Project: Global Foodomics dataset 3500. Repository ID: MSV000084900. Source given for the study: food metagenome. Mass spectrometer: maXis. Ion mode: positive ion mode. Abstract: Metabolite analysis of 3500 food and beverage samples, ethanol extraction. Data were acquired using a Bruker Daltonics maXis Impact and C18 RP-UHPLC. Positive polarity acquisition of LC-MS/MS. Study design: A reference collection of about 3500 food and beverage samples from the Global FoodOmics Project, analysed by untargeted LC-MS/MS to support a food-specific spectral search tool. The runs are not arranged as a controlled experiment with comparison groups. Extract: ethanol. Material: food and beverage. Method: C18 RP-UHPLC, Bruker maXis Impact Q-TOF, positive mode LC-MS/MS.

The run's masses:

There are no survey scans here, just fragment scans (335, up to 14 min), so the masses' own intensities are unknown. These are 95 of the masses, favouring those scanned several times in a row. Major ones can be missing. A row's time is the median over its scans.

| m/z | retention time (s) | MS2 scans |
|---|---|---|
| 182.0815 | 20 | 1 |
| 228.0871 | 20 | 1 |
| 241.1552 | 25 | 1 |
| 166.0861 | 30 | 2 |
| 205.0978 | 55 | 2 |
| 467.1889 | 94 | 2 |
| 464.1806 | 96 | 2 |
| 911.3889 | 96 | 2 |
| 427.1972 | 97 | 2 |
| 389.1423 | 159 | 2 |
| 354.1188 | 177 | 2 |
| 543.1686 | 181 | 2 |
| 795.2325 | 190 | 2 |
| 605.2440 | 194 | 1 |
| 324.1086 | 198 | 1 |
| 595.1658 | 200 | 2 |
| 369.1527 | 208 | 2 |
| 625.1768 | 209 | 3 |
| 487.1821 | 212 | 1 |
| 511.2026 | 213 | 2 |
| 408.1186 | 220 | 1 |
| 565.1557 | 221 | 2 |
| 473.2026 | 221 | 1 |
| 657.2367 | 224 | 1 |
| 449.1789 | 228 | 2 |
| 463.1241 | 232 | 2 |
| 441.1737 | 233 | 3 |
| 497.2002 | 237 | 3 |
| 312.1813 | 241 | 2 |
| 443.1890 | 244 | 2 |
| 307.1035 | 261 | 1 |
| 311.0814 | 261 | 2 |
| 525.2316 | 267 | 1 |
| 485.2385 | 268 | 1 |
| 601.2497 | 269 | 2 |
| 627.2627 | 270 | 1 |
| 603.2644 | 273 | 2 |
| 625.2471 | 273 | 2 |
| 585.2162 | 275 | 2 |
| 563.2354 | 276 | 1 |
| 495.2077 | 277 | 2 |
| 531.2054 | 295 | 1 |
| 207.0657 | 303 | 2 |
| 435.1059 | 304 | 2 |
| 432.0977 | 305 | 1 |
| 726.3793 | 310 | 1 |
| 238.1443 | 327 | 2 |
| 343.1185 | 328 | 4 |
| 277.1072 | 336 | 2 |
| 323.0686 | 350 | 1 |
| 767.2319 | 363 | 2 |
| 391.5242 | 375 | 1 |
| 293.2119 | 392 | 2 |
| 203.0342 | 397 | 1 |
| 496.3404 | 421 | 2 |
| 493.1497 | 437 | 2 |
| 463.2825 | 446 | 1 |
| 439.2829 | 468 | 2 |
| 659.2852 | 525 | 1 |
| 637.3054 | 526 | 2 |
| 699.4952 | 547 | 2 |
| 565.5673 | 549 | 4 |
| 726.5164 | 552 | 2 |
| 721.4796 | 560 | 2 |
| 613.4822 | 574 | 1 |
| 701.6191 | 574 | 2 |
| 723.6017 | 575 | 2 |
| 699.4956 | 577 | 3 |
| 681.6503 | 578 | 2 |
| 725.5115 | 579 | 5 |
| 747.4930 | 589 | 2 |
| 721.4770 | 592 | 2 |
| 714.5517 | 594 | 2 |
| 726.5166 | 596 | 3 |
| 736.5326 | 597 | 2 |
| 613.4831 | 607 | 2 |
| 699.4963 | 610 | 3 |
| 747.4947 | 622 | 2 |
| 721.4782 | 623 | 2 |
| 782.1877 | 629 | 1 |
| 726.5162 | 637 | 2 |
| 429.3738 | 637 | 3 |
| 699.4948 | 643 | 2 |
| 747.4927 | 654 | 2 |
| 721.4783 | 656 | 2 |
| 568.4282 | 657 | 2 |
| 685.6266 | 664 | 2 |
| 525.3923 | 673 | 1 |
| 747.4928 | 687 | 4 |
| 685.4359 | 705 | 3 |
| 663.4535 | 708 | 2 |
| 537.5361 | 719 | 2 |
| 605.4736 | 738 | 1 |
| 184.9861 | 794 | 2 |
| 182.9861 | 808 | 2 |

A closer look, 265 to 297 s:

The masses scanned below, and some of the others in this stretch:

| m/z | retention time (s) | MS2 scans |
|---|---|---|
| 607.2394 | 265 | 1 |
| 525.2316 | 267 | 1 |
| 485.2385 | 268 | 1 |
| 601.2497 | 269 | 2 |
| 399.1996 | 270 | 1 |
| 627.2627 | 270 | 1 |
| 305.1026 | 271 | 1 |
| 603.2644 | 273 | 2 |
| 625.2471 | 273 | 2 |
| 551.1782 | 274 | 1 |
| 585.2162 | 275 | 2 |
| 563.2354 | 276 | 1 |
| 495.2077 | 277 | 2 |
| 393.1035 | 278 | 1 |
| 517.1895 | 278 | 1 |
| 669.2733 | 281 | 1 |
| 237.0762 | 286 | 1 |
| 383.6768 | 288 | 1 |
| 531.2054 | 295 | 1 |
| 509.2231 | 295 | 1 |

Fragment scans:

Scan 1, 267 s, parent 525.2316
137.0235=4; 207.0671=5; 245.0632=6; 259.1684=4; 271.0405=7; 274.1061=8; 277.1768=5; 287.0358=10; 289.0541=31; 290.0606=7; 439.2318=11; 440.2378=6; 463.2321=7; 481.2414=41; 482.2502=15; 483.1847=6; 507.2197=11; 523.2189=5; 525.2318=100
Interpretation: C24H38NaO11+; most likely C24H38O11 as [M+Na]+. No structure assigned. (p = 0.96). Likely class: Prenol lipids.
Assigned peaks:
  137.0235 C7H5O3+
  245.0632 C8H14NaO7+
  259.1684 C15H24NaO2+
  274.1061 C12H18O7+•
  289.0541 C9H14NaO9+
  439.2318 C21H36NaO8+ (C3H2O3 lost)
  463.2321 C23H36NaO8+ (CH2O3 lost)
  481.2414 C23H38NaO9+ (CO2 lost)
  483.1847 C21H32NaO11+ (C3H6 lost)
  525.2318 C24H38NaO11+ (precursor)

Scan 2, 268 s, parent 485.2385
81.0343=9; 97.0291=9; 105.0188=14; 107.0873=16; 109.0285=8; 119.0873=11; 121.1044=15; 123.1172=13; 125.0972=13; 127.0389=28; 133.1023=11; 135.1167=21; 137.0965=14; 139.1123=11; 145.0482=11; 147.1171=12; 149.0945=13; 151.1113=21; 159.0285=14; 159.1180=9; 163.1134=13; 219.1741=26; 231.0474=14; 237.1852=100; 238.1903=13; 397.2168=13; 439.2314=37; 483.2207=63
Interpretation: C24H37O10+; most likely C24H36O10 as [M+H]+. No structure assigned. (p = 0.91). Likely class: Prenol lipids.
Assigned peaks:
  81.0343 C5H5O+
  97.0291 C5H5O2+
  105.0188 C3H5O4+
  109.0285 C6H5O2+
  123.1172 C9H15+
  125.0972 C8H13O+
  127.0389 C6H7O3+
  133.1023 C10H13+
  135.1167 C10H15+
  137.0965 C9H13O+
  139.1123 C9H15O+
  147.1171 C11H15+
  151.1113 C10H15O+
  159.0285 C6H7O5+
  159.1180 C12H15+
  219.1741 C15H23O+
  237.1852 C15H25O2+

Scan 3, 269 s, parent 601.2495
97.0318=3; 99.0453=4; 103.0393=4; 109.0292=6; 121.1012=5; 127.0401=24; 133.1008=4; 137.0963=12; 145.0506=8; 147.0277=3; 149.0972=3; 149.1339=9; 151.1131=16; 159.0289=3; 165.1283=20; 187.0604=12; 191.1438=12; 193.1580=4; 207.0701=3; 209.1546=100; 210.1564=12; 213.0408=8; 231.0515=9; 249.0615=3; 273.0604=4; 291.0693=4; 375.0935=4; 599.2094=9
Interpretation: C28H41O14+; most likely C28H40O14 as [M+H]+. No structure assigned. (p = 0.94).
Assigned peaks:
  99.0453 C5H7O2+
  109.0292 C6H5O2+
  121.1012 C9H13+
  127.0401 C6H7O3+
  133.1008 C10H13+
  137.0963 C9H13O+
  145.0506 C6H9O4+
  149.1339 C11H17+
  151.1131 C10H15O+
  165.1283 C11H17O+
  187.0604 C8H11O5+
  191.1438 C13H19O+
  209.1546 C13H21O2+
  213.0408 C9H9O6+
  231.0515 C9H11O7+
  375.0935 C15H19O11+
Chance of each structure for C28H40O14 [M+H]+:
  CC1=CC(=O)CC(C)(C)C1C=CC(C)OC1OC(COC(=O)CC(=O)O)C(O)C(OC(=O)CC(C)(O)CC(=O)O)C1O (in silico), p=11%
  none of these, p=89%

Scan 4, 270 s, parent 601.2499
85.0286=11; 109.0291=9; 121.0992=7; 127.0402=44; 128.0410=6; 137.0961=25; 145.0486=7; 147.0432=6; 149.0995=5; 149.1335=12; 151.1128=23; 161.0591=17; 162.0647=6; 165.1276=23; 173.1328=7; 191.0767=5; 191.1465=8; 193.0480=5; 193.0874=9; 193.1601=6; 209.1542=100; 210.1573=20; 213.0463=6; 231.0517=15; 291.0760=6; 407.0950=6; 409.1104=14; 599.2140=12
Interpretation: C28H41O14+; most likely C28H40O14 as [M+H]+. No structure assigned. (p = 0.91).
Assigned peaks:
  85.0286 C4H5O2+
  109.0291 C6H5O2+
  127.0402 C6H7O3+
  137.0961 C9H13O+
  149.1335 C11H17+
  151.1128 C10H15O+
  165.1276 C11H17O+
  173.1328 C13H17+
  193.0874 C11H13O3+
  193.1601 C13H21O+
  209.1542 C13H21O2+
Chance of each structure for C28H40O14 [M+H]+:
  CC1=CC(=O)CC(C)(C)C1C=CC(C)OC1OC(COC(=O)CC(=O)O)C(O)C(OC(=O)CC(C)(O)CC(=O)O)C1O (in silico), p=11%
  none of these, p=89%

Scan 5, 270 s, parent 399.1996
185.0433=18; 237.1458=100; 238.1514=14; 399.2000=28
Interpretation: C18H32NaO8+; most likely C18H32O8 as [M+Na]+. No structure assigned.

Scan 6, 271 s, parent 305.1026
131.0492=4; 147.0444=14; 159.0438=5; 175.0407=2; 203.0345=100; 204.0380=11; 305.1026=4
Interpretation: Putatively Oxypeucedanin (C16H16O6, [M+H]+): CC(C)(O)C(O)COc1c2ccoc2cc2oc(=O)ccc12. Belongs to Coumarins and derivatives.
Assigned peaks:
  131.0492 C9H7O+
  147.0444 C9H7O2+
  159.0438 C10H7O2+
  203.0345 C11H7O4+ from *Oc1c2ccoc2cc2oc(=O)ccc12
  305.1026 C16H17O6+ (precursor)

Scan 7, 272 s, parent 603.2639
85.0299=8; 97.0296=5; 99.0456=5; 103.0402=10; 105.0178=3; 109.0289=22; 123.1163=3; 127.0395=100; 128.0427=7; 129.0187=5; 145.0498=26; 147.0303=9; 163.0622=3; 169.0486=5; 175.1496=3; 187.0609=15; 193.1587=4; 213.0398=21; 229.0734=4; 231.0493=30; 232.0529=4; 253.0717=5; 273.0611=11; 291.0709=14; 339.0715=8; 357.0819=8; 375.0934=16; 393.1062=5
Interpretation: C28H43O14+; most likely C28H42O14 as [M+H]+. No structure assigned. (p = 0.87).
Assigned peaks:
  97.0296 C5H5O2+
  103.0402 C4H7O3+
  109.0289 C6H5O2+
  127.0395 C6H7O3+
  129.0187 C5H5O4+
  145.0498 C6H9O4+
  187.0609 C8H11O5+
  213.0398 C9H9O6+
  253.0717 C12H13O6+
  273.0611 C11H13O8+
  291.0709 C11H15O9+
  339.0715 C15H15O9+
  357.0819 C15H17O10+
  375.0934 C15H19O11+

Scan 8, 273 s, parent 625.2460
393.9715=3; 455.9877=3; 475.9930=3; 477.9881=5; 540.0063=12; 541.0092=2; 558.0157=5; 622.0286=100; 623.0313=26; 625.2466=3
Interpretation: Appears at about the same time as scan 7, and together they fit one molecule, C28H42O14, as [M+H]+ there and [M+Na]+ here. So this ion is probably C28H42NaO14+.

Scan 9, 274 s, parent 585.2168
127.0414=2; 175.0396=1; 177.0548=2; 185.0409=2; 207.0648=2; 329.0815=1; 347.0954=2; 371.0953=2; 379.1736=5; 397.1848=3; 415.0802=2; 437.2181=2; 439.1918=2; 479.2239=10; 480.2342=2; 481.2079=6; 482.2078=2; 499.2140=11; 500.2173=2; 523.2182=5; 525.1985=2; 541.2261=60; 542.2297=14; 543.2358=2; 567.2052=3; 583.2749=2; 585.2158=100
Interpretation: C25H38NaO14+; most likely C25H38O14 as [M+Na]+. No structure assigned. (p = 0.98).
Assigned peaks:
  379.1736 C18H28NaO7+
  397.1848 C18H30NaO8+
  481.2079 C24H33O10+
  523.2182 C24H36NaO11+ (CH2O3 lost)
  541.2261 C24H38NaO12+ (CO2 lost)
  567.2052 C25H36NaO13+ (H2O lost)
  585.2158 C25H38NaO14+ (precursor)

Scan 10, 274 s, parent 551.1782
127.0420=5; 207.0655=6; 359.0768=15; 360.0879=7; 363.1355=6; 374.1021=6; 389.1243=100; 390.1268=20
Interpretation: C26H31O13+; most likely C26H30O13 as [M+H]+. No structure assigned. (p = 0.96). Likely class: Flavonoids.
Assigned peaks:
  207.0655 C11H11O4+
  359.0768 C18H15O8+
  389.1243 C20H21O8+

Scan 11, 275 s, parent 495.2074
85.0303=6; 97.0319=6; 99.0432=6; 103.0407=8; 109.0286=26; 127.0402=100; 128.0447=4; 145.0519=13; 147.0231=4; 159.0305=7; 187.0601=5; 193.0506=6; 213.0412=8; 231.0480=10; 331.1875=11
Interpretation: C21H35O13+; most likely C21H34O13 as [M+H]+. No structure assigned. This ion alone may not settle the call. (p = 0.91).
Assigned peaks:
  109.0286 C6H5O2+
  127.0402 C6H7O3+
  187.0601 C8H11O5+
  193.0506 C10H9O4+

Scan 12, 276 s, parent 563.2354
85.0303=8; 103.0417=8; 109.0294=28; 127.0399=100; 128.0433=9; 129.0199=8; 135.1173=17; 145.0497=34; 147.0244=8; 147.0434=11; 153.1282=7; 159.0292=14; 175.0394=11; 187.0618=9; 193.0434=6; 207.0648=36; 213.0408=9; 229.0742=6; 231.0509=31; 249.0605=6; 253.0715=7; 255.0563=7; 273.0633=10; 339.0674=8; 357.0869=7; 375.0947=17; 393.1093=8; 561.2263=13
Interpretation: Elutes with scan 9, and the two masses fit one molecule, C25H38O14, as [M+Na]+ there and [M+H]+ here. The ion is then C25H39O14+.
Assigned peaks:
  109.0294 C6H5O2+
  127.0399 C6H7O3+
  135.1173 C10H15+
  145.0497 C6H9O4+
  153.1282 C10H17O+
  159.0292 C6H7O5+
  175.0394 C10H7O3+
  213.0408 C9H9O6+
  231.0509 C9H11O7+
  249.0605 C9H13O8+
  253.0715 C12H13O6+
  375.0947 C15H19O11+

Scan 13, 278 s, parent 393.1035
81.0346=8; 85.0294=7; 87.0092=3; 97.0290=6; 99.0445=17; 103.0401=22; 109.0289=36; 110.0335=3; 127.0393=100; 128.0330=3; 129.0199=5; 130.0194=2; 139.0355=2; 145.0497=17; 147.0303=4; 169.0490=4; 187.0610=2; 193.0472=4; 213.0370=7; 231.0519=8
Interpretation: The ion is C15H21O12+. (p = 0.98).
Assigned peaks:
  81.0346 C5H5O+
  85.0294 C4H5O2+
  97.0290 C5H5O2+
  99.0445 C5H7O2+
  103.0401 C4H7O3+
  109.0289 C6H5O2+
  127.0393 C6H7O3+
  145.0497 C6H9O4+

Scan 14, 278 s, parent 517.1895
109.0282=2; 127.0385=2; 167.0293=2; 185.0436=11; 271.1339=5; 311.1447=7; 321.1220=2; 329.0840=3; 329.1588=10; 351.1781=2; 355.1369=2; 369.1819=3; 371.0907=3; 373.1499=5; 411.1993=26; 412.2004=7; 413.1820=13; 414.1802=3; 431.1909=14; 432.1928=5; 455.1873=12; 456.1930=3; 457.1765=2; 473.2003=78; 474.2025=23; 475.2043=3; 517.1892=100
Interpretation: Comes out with scan 11, and the two masses fit one molecule, C21H34O13, as [M+H]+ there and [M+Na]+ here. That would make the ion C21H34NaO13+.
Assigned peaks:
  185.0436 C6H10NaO5+
  271.1339 C17H19O3+
  329.1588 C14H26NaO7+
  373.1499 C17H25O9+
  411.1993 C19H32NaO8+
  413.1820 C20H29O9+
  431.1909 C18H32NaO10+ (C3H2O3 lost)
  473.2003 C20H34NaO11+ (CO2 lost)
  517.1892 C21H34NaO13+ (precursor)

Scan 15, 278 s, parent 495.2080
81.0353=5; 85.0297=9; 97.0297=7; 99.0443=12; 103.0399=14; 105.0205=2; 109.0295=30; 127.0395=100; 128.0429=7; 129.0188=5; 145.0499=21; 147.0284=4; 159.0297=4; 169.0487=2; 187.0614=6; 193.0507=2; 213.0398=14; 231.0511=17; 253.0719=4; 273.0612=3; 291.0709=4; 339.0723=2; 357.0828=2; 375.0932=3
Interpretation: C21H35O13+; most likely C21H34O13 as [M+H]+. No structure assigned. (p = 0.98).
Assigned peaks:
  97.0297 C5H5O2+
  99.0443 C5H7O2+
  103.0399 C4H7O3+
  109.0295 C6H5O2+
  127.0395 C6H7O3+
  129.0188 C5H5O4+
  145.0499 C6H9O4+
  147.0284 C5H7O5+
  159.0297 C6H7O5+
  187.0614 C8H11O5+
  213.0398 C9H9O6+
  231.0511 C9H11O7+
  291.0709 C11H15O9+

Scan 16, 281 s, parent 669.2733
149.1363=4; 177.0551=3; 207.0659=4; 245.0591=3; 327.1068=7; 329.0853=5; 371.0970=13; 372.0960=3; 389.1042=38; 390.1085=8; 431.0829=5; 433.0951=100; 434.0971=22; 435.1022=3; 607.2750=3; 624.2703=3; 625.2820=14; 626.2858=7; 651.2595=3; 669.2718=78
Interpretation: Ion formula probably C30H46NaO15+. (p = 0.62).
Assigned peaks:
  207.0659 C11H11O4+
  327.1068 C13H20NaO8+
  329.0853 C12H18NaO9+
  371.0970 C14H20NaO10+
  431.0829 C17H19O13+
  433.0951 C15H22NaO13+
  669.2718 C30H46NaO15+ (precursor)

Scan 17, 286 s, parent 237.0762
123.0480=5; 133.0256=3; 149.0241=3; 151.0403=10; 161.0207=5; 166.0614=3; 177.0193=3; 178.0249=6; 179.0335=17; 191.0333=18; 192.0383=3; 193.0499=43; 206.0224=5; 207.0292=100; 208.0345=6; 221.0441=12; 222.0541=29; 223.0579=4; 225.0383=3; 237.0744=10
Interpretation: C12H13O5+; most likely C12H12O5 as [M+H]+. No structure assigned. (p = 0.99). Likely class: Coumarins and derivatives.
Assigned peaks:
  151.0403 C8H7O3+ (C4H6O2 lost)
  179.0335 C9H7O4+ (C3H6O lost)
  193.0499 C10H9O4+ (C2H4O lost)
  207.0292 C10H7O5+ (C2H6 lost)
  237.0744 C12H13O5+ (precursor)
Chance of each structure for C12H12O5 [M+H]+:
  5,7,8-Trimethoxycoumarin, COc1cc(OC)c2ccc(=O)oc2c1OC, p=26%
  5,6,7-Trimethoxycoumarin, COc1cc2oc(=O)ccc2c(OC)c1OC, p=14%
  5,6,7-trimethoxyisochromen-1-one, COc1cc2c(=O)occc2c(OC)c1OC, p=3%
  none of these, p=57%

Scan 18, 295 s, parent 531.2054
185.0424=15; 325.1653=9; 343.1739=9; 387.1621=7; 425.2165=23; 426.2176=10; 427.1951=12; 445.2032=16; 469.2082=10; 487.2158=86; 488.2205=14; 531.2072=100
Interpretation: C22H36NaO13+; most likely C22H36O13 as [M+Na]+. No structure assigned. (p = 0.88).
Assigned peaks:
  185.0424 C6H10NaO5+
  325.1653 C17H25O6+
  343.1739 C15H28NaO7+
  425.2165 C20H34NaO8+
  427.1951 C19H32NaO9+
  487.2158 C21H36NaO11+ (CO2 lost)
  531.2072 C22H36NaO13+ (precursor)

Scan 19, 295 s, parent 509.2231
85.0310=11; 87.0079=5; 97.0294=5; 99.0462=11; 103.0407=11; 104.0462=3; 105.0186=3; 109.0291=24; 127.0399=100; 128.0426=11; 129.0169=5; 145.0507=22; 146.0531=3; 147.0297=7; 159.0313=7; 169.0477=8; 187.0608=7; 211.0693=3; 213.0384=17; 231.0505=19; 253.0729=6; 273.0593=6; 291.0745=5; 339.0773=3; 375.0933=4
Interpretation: Appears at about the same time as scan 18, and the two masses fit one molecule, C22H36O13, as [M+Na]+ there and [M+H]+ here. The ion is then C22H37O13+.
Assigned peaks:
  87.0079 C3H3O3+
  97.0294 C5H5O2+
  109.0291 C6H5O2+
  127.0399 C6H7O3+
  145.0507 C6H9O4+
  147.0297 C5H7O5+
  187.0608 C8H11O5+
  231.0505 C9H11O7+

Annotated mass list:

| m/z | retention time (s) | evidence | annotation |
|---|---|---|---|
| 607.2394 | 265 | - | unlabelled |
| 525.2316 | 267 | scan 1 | probably C24H38O11 [M+Na]+ |
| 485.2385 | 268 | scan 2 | probably C24H36O10 [M+H]+ |
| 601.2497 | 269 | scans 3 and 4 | probably C28H40O14 [M+H]+ |
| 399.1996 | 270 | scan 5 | probably C18H32O8 [M+Na]+ |
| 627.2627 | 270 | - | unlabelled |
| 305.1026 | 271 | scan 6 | putatively Oxypeucedanin, C16H16O6 [M+H]+ |
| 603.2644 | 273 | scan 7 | probably C28H42O14 [M+H]+ |
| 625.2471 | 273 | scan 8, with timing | probably [M+Na]+ of the molecule that gives 603.2644 (C28H42O14) |
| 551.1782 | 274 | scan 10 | probably C26H30O13 [M+H]+ |
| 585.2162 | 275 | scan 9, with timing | probably [M+Na]+ of the molecule that gives 563.2354 (C25H38O14) |
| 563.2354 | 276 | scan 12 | probably C25H38O14 [M+H]+ |
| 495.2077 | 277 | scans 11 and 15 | probably C21H34O13 [M+H]+ |
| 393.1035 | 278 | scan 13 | C15H21O12+ |
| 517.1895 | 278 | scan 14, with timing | probably [M+Na]+ of the molecule that gives 495.2077 (C21H34O13) |
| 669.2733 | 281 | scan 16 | tentatively C30H46NaO15+ |
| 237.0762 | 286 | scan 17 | probably C12H12O5 [M+H]+ |
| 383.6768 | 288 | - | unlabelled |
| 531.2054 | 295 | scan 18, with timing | probably [M+Na]+ of the molecule that gives 509.2231 (C22H36O13) |
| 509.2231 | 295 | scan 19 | probably C22H36O13 [M+H]+ |

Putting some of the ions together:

- At 273 s, 2 masses probably come from one molecule, C28H42O14: 603.2644 [M+H]+ and 625.2471 [M+Na]+.
- At 276 s, 2 masses probably come from one molecule, C25H38O14: 563.2354 [M+H]+ and 585.2162 [M+Na]+.
- At 277 s, 2 masses probably come from one molecule, C21H34O13: 495.2077 [M+H]+ and 517.1895 [M+Na]+.
- At 295 s, 2 masses probably come from one molecule, C22H36O13: 509.2231 [M+H]+ and 531.2054 [M+Na]+.